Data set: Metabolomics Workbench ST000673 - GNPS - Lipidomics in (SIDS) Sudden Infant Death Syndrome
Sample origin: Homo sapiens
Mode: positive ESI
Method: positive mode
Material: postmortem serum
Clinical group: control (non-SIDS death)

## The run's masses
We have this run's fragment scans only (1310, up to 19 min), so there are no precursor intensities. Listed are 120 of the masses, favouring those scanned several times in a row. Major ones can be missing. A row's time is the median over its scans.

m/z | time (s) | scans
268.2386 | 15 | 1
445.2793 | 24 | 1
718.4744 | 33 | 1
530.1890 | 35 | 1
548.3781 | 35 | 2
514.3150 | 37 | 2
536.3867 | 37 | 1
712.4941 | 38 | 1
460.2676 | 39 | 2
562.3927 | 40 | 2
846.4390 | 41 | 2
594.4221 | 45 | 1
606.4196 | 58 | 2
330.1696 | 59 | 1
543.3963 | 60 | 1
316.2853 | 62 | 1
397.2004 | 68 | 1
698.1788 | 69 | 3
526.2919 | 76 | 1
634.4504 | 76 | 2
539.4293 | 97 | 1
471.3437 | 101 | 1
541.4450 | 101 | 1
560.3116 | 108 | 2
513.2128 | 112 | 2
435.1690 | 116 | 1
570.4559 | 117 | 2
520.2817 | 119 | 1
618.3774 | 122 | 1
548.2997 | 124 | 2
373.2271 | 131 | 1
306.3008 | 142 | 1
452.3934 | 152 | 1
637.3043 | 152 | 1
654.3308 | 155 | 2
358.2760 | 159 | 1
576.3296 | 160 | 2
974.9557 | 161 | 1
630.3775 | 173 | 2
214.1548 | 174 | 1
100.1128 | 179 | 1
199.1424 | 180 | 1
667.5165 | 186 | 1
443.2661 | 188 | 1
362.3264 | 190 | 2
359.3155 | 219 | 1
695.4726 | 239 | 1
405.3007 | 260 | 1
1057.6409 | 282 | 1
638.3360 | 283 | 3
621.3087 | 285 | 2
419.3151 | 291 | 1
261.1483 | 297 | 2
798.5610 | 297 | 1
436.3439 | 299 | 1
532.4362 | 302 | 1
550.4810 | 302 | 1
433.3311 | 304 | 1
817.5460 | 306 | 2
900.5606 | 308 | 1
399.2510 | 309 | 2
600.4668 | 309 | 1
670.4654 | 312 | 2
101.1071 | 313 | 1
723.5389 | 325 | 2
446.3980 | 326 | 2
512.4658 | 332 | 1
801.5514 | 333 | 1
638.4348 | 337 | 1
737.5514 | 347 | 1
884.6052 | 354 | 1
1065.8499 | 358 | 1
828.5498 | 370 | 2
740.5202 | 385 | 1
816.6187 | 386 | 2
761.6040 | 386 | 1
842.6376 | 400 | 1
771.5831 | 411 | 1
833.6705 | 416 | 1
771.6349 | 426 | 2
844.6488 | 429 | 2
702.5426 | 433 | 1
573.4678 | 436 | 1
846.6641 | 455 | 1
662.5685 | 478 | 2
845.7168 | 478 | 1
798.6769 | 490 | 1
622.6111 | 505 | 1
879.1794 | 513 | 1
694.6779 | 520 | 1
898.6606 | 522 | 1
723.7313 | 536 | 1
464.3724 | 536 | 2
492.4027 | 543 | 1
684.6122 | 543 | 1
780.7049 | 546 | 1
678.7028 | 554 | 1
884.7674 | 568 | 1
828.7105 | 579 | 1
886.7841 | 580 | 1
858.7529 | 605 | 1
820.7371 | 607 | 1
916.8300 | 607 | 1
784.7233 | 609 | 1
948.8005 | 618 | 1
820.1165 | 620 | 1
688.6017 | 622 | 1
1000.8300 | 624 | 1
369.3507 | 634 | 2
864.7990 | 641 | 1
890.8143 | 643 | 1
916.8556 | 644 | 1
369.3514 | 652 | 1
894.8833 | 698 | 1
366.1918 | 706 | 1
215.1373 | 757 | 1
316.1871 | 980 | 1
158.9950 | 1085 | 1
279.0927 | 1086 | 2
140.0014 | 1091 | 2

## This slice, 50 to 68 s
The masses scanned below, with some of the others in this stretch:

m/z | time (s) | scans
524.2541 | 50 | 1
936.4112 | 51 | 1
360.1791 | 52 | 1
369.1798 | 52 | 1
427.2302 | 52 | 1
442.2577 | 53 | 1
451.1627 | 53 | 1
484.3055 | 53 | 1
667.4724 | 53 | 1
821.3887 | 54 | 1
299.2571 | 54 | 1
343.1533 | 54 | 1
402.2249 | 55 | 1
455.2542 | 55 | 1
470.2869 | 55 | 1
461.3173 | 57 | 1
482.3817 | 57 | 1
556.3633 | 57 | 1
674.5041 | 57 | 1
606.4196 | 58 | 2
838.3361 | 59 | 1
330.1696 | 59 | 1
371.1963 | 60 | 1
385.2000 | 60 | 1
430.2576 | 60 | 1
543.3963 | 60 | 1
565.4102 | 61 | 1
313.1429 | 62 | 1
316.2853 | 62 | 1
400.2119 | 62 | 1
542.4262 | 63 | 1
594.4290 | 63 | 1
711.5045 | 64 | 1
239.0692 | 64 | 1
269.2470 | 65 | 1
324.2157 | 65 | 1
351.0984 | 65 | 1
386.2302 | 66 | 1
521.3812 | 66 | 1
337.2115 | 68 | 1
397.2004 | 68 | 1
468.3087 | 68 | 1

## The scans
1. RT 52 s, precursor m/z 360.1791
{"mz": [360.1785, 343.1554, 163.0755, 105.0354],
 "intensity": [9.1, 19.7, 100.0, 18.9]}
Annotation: [M+NH4]+ of C20H22O5; a weak lead is Di(propylene glycol) dibenzoate, CC(COCC(C)OC(=O)c1ccccc1)OC(=O)c1ccccc1 or something close to it.
Candidates for C20H22O5 [M+NH4]+, with the chance of each: Di(propylene glycol) dibenzoate, CC(COCC(C)OC(=O)c1ccccc1)OC(=O)c1ccccc1, p=0.40; 3-(3-benzoyloxypropoxy)propyl benzoate, O=C(OCCCOCCCOC(=O)c1ccccc1)c1ccccc1, p=0.08; 2-(2-benzoyloxypropoxy)propyl benzoate, CC(COC(=O)c1ccccc1)OCC(C)OC(=O)c1ccccc1, p=0.04; 2-(1-benzoyloxypropan-2-yloxy)propyl benzoate, CC(COC(=O)c1ccccc1)OC(C)COC(=O)c1ccccc1, p=0.03; not listed, p=0.45
Peaks: 360.1785: C20H26NO5+ (precursor); 343.1554: C20H23O5+; 163.0755: C10H11O2+

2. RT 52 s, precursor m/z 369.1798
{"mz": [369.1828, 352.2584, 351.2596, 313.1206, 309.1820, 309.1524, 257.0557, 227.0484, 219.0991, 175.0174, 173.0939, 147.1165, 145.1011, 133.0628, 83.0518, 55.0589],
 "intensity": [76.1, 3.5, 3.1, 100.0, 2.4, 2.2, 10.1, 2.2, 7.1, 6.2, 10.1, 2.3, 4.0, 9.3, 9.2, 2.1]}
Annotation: Tentative composition C21H25N2O4+. A better scan would help confirm this.
Peaks: 369.1828: C21H25N2O4+ (precursor); 313.1206: C17H17N2O4+; 257.0557: C13H9N2O4+; 145.1011: C11H13+

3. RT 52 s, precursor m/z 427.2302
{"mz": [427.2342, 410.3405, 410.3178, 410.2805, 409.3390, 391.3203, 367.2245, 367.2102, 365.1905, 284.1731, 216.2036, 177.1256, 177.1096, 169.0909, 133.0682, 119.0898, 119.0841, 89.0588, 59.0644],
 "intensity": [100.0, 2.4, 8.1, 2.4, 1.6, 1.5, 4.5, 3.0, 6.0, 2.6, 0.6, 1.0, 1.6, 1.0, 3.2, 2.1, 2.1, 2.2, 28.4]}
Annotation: Mass differences fit C2H4O2 to 367.2102. Low-mass fragments fit 89.0588 C4H9O2+.

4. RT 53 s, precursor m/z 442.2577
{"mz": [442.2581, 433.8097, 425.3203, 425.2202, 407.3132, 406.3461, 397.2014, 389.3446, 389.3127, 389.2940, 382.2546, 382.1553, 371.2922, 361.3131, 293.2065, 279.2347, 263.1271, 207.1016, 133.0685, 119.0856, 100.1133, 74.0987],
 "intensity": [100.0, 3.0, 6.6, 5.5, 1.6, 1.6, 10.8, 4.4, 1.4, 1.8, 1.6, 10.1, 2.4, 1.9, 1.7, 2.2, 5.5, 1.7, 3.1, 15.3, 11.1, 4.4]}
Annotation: Mass differences fit C2H7N to 397.2014. Low-mass fragments fit 119.0856 C9H11+.

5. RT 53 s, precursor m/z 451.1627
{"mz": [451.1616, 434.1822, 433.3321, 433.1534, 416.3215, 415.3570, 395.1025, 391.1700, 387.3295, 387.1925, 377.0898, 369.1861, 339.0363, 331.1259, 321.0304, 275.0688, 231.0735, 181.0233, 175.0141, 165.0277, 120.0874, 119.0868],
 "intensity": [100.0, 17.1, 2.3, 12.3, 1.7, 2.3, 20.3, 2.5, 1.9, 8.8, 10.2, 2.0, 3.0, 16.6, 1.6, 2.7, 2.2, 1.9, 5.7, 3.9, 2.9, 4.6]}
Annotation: Mass differences fit H2O to 433.1534, C4H8 to 395.1025.

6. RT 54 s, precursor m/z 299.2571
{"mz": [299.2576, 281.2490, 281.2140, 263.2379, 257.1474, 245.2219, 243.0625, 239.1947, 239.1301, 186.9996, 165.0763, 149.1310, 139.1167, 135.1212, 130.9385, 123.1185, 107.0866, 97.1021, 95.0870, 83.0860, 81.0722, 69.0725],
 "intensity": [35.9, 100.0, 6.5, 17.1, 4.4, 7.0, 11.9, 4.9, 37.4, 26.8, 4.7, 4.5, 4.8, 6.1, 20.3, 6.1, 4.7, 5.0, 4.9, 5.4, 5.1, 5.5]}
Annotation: Ion C18H35O3+, likely [M+H]+ of C18H34O3; structure open. A better scan would help confirm this.
Candidates for C18H34O3 [M+H]+, with the chance of each: 10-Oxooctadecanoic acid, CCCCCCCCC(=O)CCCCCCCCC(=O)O, p=0.10; 12-Oxooctadecanoic acid, CCCCCCC(=O)CCCCCCCCCCC(=O)O, p=0.06; 4-Oxooctadecanoic acid, CCCCCCCCCCCCCCC(=O)CCC(=O)O, p=0.03; not listed, p=0.81
Peaks: 299.2576: C18H35O3+ (precursor); 281.2490: C18H33O2+; 263.2379: C18H31O+; 107.0866: C8H11+; 97.1021: C7H13+; 83.0860: C6H11+

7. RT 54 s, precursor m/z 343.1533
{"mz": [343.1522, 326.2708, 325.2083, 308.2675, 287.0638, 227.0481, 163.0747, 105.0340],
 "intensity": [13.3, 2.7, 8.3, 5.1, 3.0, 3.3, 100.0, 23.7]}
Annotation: Comes out with scan 1, and the two masses fit one molecule, C20H22O5, as [M+NH4]+ there and [M+H]+ here. Tentatively Di(propylene glycol) dibenzoate, CC(COCC(C)OC(=O)c1ccccc1)OC(=O)c1ccccc1 (C20H22O5, [M+H]+). Likely class: Benzene and substituted derivatives.
Candidates for C20H22O5 [M+H]+, with the chance of each: Di(propylene glycol) dibenzoate, CC(COCC(C)OC(=O)c1ccccc1)OC(=O)c1ccccc1, p=0.68; 2-(2-benzoyloxypropoxy)propyl benzoate, CC(COC(=O)c1ccccc1)OCC(C)OC(=O)c1ccccc1, p=0.09; 3-(3-benzoyloxypropoxy)propyl benzoate, O=C(OCCCOCCCOC(=O)c1ccccc1)c1ccccc1, p=0.08; 2-(1-benzoyloxypropan-2-yloxy)propyl benzoate, CC(COC(=O)c1ccccc1)OC(C)COC(=O)c1ccccc1, p=0.08; not listed, p=0.07
Peaks: 343.1522: C20H23O5+ (precursor); 163.0747: C10H11O2+; 105.0340: C7H5O+

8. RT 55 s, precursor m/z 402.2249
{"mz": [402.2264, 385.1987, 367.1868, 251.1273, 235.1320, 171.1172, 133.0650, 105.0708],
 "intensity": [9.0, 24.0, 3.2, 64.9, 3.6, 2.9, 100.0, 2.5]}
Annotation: Tentative composition C23H32NO5+.
Peaks: 402.2264: C23H32NO5+ (precursor); 385.1987: C23H29O5+; 251.1273: C14H19O4+; 133.0650: C9H9O+

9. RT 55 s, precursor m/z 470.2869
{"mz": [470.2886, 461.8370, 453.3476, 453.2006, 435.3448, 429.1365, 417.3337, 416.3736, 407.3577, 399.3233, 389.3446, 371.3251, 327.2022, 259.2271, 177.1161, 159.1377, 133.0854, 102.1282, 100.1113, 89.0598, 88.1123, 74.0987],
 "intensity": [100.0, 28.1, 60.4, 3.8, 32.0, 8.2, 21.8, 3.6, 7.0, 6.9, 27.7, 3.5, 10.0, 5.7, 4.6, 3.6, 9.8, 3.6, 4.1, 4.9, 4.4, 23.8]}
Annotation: Low-mass fragments fit 102.1282 C6H16N+, 100.1113 C6H14N+, 89.0598 C4H9O2+, 88.1123 C5H14N+.

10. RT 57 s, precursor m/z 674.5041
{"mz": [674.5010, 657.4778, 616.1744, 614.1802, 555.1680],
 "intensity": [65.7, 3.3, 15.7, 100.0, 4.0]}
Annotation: Tentative composition C33H72NO12+. Some main peaks are unassigned, so the spectrum may be mixed.

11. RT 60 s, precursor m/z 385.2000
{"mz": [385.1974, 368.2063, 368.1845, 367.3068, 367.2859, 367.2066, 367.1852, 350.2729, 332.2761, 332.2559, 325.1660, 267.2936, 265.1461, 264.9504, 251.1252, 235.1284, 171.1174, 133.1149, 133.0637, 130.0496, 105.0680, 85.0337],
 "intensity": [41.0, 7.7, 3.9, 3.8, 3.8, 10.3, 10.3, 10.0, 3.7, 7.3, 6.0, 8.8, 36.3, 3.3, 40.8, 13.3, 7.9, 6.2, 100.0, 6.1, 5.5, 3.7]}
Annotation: Ion formula C23H29O5+; adduct and structure open. A better scan would help confirm this.

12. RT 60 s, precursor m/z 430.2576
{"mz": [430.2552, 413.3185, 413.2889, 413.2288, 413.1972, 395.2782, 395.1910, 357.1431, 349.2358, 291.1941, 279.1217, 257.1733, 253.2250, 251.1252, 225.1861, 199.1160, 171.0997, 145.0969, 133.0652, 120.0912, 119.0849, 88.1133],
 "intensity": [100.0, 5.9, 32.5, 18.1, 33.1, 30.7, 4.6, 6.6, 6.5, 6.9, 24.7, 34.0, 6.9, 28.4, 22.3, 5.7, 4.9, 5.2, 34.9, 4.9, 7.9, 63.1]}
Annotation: Low-mass fragments fit 145.0969 C6H13N2O2+, 119.0849 C9H11+.

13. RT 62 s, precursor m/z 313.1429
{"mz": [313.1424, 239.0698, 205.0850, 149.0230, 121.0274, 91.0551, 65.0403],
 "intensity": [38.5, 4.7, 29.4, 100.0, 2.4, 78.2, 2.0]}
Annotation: Ion formula C19H21O4+; adduct and structure open.
Peaks: 313.1424: C19H21O4+ (precursor); 239.0698: C15H11O3+; 205.0850: C12H13O3+; 149.0230: C8H5O3+; 91.0551: C7H7+

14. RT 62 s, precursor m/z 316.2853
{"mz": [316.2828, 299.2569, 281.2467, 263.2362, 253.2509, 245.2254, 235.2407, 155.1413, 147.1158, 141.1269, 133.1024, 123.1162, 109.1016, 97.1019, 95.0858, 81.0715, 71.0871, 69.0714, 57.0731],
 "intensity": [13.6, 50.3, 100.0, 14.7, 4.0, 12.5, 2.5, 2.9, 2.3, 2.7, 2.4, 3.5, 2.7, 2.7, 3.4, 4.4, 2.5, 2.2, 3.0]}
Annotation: Ion formula C18H38NO3+; adduct and structure open. Likely class: Fatty Acyls.
Peaks: 316.2828: C18H38NO3+ (precursor); 299.2569: C18H35O3+; 281.2467: C18H33O2+; 263.2362: C18H31O+; 245.2254: C18H29+

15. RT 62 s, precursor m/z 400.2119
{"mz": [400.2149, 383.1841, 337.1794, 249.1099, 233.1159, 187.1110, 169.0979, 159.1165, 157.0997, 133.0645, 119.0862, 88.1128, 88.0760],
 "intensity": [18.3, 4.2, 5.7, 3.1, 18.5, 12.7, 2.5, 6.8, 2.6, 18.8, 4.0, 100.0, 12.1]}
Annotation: Tentative composition C23H30NO5+.
Peaks: 400.2149: C23H30NO5+ (precursor); 383.1841: C23H27O5+; 337.1794: C22H25O3+; 233.1159: C14H17O3+; 187.1110: C13H15O+; 159.1165: C12H15+; 133.0645: C9H9O+; 119.0862: C9H11+

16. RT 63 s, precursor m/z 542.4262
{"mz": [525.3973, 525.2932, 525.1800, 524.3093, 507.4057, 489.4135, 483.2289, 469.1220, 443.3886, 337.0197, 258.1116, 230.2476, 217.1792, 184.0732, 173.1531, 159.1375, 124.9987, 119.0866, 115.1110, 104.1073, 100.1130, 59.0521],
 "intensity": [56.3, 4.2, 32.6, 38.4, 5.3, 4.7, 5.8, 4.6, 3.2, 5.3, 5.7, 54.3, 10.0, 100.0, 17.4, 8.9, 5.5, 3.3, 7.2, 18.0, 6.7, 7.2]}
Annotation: Low-mass fragments fit 104.1073 C5H14NO+, 100.1130 C6H14N+. Commonly read as 104.1073 (choline), though other structures fit.

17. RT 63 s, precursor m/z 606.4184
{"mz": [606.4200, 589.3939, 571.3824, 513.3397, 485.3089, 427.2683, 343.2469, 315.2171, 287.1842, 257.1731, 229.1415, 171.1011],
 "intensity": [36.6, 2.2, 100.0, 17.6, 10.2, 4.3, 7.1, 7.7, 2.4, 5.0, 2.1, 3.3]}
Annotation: Ion C31H60NO10+, likely [M+NH4]+ of C31H56O10; structure open.
Peaks: 606.4200: C31H60NO10+ (precursor); 571.3824: C31H55O9+; 513.3397: C28H49O8+; 343.2469: C19H35O5+; 315.2171: C17H31O5+

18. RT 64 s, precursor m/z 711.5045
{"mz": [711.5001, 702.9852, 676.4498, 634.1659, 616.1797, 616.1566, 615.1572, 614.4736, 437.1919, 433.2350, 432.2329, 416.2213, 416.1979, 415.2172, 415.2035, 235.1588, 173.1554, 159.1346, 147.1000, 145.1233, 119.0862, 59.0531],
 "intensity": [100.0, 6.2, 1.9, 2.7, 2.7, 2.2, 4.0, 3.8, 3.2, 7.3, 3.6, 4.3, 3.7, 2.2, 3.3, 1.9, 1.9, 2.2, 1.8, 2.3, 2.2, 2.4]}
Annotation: Low-mass fragments fit 145.1233 C8H17O2+, 119.0862 C9H11+.

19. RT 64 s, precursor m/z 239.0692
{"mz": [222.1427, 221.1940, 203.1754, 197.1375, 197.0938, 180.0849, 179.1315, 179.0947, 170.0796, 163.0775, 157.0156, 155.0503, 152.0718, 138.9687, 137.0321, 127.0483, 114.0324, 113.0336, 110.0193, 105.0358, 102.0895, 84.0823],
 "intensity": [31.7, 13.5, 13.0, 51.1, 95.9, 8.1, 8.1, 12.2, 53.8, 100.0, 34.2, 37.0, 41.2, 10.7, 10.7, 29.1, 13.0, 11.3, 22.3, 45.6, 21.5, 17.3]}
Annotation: Low-mass fragments fit 152.0718 C8H10NO2+.

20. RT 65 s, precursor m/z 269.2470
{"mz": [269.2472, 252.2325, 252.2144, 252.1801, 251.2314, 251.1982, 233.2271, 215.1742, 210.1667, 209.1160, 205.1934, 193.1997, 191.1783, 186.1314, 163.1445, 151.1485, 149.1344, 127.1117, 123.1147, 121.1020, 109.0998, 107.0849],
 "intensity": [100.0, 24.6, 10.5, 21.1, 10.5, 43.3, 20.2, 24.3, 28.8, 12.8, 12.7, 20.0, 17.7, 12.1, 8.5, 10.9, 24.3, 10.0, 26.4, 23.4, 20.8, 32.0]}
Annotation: Tentative composition C17H33O2+.

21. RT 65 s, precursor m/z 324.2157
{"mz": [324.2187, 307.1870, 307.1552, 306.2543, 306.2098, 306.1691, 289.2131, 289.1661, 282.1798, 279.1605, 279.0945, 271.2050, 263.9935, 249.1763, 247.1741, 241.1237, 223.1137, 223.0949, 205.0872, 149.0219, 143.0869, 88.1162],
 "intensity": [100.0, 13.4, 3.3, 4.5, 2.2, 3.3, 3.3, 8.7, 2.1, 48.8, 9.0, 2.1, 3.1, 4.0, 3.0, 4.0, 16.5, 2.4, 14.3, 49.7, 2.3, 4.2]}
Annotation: Tentative composition C18H30NO4+. A better scan would help confirm this.

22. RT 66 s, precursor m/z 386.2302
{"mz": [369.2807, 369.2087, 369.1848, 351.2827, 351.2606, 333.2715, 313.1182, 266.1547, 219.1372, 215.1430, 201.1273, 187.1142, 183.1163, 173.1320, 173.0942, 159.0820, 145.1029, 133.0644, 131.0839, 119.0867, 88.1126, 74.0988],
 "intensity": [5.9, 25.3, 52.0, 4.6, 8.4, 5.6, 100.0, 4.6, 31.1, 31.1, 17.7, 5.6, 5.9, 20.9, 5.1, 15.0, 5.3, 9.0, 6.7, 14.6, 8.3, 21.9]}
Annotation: Low-mass fragments fit 173.1320 C13H17+, 119.0867 C9H11+, 88.1126 C5H14N+.

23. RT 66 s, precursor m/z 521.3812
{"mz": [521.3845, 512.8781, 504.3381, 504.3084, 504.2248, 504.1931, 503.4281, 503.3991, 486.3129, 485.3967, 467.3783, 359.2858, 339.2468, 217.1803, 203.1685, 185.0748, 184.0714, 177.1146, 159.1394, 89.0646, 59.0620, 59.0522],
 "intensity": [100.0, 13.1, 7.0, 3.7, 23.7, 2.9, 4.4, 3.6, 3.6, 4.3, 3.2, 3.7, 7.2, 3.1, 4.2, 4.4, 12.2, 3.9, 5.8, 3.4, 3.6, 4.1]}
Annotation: Not annotated.

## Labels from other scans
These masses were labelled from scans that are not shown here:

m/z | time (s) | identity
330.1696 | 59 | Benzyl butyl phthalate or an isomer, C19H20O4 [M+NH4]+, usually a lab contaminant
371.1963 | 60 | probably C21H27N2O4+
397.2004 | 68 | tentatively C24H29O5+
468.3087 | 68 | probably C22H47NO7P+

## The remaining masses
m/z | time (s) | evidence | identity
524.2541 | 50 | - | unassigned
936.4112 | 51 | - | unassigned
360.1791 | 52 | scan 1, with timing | probably [M+NH4]+ of the molecule that gives 343.1533 (tentatively Di(propylene glycol) dibenzoate), usually a lab contaminant
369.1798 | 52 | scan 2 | tentatively C21H25N2O4+
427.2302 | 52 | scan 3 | unassigned
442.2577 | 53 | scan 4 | unassigned
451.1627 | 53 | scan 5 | unassigned
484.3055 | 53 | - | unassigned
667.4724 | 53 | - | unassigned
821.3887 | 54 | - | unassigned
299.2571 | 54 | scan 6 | probably C18H34O3 [M+H]+
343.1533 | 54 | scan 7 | tentatively Di(propylene glycol) dibenzoate, C20H22O5 [M+H]+, usually a lab contaminant
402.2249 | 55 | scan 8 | tentatively C23H32NO5+
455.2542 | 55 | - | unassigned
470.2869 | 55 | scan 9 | unassigned
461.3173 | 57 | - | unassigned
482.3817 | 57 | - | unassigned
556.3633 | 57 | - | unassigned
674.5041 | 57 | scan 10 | tentatively C33H72NO12+ (the spectrum may be mixed)
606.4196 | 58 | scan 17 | probably C31H56O10 [M+NH4]+
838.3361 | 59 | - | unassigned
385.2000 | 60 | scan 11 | probably C23H29O5+
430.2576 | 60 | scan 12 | unassigned
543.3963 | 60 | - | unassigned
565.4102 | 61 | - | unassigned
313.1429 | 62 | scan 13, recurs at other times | C19H21O4+ (perhaps background, or a peak's tail)
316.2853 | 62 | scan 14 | C18H38NO3+
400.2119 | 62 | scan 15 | tentatively C23H30NO5+
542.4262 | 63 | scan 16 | unassigned
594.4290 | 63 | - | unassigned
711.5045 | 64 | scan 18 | unassigned
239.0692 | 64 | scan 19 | unassigned
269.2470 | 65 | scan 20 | tentatively C17H33O2+
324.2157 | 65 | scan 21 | tentatively C18H30NO4+
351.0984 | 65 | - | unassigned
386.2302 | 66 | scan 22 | unassigned
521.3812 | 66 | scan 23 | unassigned
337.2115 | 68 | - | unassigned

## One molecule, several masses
- At 54 s, 2 masses probably come from one molecule, tentatively Di(propylene glycol) dibenzoate (C20H22O5), usually a lab contaminant: 343.1533 [M+H]+ and 360.1791 [M+NH4]+.